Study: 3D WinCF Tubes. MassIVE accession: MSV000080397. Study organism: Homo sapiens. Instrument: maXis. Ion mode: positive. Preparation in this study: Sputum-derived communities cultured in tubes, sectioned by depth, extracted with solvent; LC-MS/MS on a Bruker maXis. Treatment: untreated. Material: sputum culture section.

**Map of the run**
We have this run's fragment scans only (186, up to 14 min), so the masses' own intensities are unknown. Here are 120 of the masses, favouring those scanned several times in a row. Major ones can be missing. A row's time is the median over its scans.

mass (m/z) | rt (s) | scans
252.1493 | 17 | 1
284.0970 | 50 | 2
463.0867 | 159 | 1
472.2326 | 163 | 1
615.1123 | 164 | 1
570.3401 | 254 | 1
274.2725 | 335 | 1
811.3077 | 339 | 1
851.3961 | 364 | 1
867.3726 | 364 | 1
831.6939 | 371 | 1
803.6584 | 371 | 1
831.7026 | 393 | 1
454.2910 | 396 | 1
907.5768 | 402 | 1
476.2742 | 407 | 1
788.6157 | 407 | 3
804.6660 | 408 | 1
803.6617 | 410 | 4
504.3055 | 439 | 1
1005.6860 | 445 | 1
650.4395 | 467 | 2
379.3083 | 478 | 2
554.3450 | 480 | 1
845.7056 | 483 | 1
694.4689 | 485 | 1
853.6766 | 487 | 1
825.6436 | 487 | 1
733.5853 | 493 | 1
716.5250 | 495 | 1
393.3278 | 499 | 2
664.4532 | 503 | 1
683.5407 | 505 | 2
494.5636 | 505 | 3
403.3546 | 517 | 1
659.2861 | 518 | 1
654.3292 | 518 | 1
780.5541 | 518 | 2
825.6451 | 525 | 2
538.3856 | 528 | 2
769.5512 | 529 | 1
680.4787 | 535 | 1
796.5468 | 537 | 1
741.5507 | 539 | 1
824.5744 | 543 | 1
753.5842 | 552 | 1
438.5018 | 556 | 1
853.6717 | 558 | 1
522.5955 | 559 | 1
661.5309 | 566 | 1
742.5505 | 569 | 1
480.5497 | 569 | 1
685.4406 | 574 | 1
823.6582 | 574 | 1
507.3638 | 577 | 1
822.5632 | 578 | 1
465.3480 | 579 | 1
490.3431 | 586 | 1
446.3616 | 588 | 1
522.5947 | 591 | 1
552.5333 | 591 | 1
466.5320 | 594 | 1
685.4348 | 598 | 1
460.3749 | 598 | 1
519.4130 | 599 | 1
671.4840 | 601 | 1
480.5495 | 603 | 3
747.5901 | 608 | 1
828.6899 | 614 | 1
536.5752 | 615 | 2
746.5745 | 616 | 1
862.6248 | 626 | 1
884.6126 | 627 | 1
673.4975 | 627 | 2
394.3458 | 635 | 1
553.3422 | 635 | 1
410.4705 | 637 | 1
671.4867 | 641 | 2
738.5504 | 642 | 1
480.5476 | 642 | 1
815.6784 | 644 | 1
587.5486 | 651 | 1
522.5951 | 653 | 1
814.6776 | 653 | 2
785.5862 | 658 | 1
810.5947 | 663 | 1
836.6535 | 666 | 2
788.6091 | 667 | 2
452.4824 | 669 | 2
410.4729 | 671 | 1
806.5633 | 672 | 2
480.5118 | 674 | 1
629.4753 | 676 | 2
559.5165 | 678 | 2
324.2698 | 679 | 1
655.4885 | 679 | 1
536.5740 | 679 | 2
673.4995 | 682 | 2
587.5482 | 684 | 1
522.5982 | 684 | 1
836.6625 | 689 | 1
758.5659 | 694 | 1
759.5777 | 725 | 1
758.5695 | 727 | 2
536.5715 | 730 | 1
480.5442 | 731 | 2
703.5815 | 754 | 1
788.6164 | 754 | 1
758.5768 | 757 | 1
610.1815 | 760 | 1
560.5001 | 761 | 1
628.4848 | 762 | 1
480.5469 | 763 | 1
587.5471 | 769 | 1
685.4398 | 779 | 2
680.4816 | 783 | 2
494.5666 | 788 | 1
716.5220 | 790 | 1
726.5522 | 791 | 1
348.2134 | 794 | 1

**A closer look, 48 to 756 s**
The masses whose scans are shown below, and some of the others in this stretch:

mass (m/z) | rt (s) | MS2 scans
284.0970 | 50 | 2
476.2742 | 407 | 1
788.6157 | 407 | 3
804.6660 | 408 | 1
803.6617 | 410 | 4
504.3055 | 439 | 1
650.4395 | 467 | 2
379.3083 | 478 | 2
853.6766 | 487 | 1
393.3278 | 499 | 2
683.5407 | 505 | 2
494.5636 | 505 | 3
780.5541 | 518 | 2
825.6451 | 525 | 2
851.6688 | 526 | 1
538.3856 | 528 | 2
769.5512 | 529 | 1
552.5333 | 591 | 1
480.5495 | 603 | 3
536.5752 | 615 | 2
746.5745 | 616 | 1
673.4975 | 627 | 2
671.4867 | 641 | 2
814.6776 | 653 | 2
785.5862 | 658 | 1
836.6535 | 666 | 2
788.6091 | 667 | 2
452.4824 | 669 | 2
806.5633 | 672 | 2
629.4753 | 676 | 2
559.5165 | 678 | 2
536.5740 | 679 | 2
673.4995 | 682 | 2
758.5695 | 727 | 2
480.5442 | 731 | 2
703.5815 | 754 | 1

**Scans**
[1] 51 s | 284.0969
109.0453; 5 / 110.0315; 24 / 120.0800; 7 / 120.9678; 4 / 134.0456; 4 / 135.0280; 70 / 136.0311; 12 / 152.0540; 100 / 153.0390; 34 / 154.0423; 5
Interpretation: C10H14N5O5+; most likely C10H13N5O5 as [M+H]+. No structure assigned. Confidence 0.96. Class: Purine nucleosides.
Structure candidates for C10H13N5O5 [M+H]+, most likely first:
  Guanosine, Nc1nc2c(ncn2C2OC(CO)C(O)C2O)c(=O)[nH]1 42%
  none of these 58%
Peaks:
  153.0390 C5H5N4O2+
  152.0540 C4H10NO5+
  135.0280 C4H7O5+
  120.0800 C8H10N+

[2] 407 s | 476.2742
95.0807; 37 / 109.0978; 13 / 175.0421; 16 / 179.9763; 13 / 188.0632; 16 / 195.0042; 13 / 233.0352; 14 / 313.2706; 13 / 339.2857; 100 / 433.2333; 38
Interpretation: A weak lead: LPE 16:0, C21H44NO7P, [M+Na]+.

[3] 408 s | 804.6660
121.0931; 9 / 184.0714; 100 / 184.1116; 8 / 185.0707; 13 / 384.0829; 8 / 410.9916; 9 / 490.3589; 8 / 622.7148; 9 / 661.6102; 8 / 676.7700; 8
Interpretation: A weak lead: SM 40:1;O3, C45H91N2O7P, [M+H]+. What was isolated is the M+1 isotope of that ion. Confidence 0.69.

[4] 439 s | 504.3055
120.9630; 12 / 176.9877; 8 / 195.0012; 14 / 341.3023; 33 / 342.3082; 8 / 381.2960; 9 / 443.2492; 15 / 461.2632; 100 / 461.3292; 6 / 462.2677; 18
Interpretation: Level 3: C23H48NO7P | [M+Na]+ | LPE 18:0 or isomer. The spectrum gives chain length, not branching or attachment site. Belongs to lysophosphatidylethanolamine.
Peaks:
  461.2632 C21H43NaO7P+ (loss of C2H5N)
  443.2492 C21H41NaO6P+ (loss of C2H7NO)
  381.2960 C21H42NaO4+
  341.3023 C21H41O3+
  195.0012 C3H9NaO6P+

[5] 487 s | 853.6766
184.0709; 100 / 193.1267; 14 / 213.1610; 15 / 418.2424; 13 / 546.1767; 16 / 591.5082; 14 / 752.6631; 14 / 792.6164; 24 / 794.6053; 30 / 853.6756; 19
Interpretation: Tentative composition C47H95N2NaO7P+. This ion alone may not settle the call. Confidence 0.71.
Peaks:
  853.6756 C47H95N2NaO7P+ precursor
  794.6053 C44H86NNaO7P+ (loss of C3H9N)
  792.6164 C45H88NNaO6P+ (loss of C2H7NO)

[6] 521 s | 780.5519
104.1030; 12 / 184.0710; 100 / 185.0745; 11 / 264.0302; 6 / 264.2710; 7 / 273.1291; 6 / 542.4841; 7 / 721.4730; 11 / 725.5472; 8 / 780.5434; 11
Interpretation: Composition C44H79NO8P+; not identified further. Confidence 0.98. Class: Glycerophospholipids.
Peaks:
  780.5434 C44H79NO8P+ precursor
  725.5472 C42H78O7P+ (loss of C2HNO)
  721.4730 C41H70O8P+ (loss of C3H9N)

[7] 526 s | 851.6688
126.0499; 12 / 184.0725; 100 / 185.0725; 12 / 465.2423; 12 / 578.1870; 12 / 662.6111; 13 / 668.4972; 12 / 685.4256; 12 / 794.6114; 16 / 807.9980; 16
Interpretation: A weak lead: PC O-42:5, C50H92NO7P, [M+H]+. What was isolated is the M+1 isotope of that ion. Confidence 0.61.

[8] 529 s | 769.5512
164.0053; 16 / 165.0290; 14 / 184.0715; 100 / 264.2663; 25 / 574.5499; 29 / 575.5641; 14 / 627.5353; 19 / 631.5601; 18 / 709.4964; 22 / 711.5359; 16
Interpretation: A weak lead: PC 34:5, C42H74NO8P, [M+NH4]+. This scan alone may not settle the call. Confidence 0.61.
Peaks:
  264.2663 C18H34N+
  165.0290 C7H5N2O3+

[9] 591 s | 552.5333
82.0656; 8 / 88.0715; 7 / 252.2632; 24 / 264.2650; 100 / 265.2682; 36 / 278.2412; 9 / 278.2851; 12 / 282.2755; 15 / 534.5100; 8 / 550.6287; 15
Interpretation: The fragments point to ceramide: Cer 18:1;O2/17:0, C35H69NO3, [M+H]+.
Peaks:
  278.2851 C19H36N+
  82.0656 C5H8N+

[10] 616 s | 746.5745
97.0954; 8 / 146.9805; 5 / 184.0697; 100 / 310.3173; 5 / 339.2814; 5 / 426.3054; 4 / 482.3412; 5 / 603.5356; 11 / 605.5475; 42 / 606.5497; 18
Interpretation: Tentative composition C41H81NO8P+.

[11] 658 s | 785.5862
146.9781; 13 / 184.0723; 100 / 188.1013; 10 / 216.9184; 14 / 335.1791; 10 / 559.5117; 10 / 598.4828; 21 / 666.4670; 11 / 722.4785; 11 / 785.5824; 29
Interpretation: Tentative composition C43H82N2O8P+. This scan alone may not settle the call. Confidence 0.69.

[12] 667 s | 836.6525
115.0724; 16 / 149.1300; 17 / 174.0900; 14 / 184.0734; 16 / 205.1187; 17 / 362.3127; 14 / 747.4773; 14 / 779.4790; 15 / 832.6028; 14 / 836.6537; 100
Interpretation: Formula only (level 4): ion C49H91NO7P+; adduct uncertain.
Peaks:
  836.6537 C49H91NO7P+ precursor
  174.0900 C11H12NO+

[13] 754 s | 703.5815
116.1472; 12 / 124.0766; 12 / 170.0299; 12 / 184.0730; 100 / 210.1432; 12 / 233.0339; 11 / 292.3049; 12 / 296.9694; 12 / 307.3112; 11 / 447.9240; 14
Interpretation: Low-mass fragments fit 124.0766 C7H10NO+. No formula scored well. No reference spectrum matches.

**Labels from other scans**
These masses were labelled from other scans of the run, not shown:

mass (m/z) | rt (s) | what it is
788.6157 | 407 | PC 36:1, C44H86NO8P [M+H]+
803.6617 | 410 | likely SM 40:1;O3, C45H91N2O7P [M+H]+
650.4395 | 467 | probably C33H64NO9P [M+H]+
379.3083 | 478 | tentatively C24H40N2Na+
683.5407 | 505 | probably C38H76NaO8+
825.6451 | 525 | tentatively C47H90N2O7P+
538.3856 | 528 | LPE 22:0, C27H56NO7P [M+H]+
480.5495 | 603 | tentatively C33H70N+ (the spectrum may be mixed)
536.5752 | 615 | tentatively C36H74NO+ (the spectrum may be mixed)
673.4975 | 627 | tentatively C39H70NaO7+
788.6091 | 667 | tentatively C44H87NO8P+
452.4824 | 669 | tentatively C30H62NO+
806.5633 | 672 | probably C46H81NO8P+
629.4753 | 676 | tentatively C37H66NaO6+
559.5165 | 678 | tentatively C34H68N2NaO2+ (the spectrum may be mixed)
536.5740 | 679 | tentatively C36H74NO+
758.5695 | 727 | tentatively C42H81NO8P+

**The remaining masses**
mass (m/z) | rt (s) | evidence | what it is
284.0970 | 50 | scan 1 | probably C10H13N5O5 [M+H]+
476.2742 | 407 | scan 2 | tentatively LPE 16:0, C21H44NO7P [M+Na]+
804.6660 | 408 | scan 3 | perhaps an isotope peak of C45H92N2O7P+
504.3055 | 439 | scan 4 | tentatively LPE 18:0 or an isomer, C23H48NO7P [M+Na]+
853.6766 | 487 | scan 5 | tentatively C47H95N2NaO7P+
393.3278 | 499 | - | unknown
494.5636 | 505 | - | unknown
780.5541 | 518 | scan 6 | C44H79NO8P+
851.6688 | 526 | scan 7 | perhaps an isotope peak of C50H93NO7P+
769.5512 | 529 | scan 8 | tentatively PC 34:5, C42H74NO8P [M+NH4]+
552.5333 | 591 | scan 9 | Cer 18:1;O2/17:0, C35H69NO3 [M+H]+
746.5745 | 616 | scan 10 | tentatively C41H81NO8P+
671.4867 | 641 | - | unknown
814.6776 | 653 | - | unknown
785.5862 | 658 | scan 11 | tentatively C43H82N2O8P+
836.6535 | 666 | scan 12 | C49H91NO7P+
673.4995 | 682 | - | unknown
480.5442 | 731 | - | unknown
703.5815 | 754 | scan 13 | unknown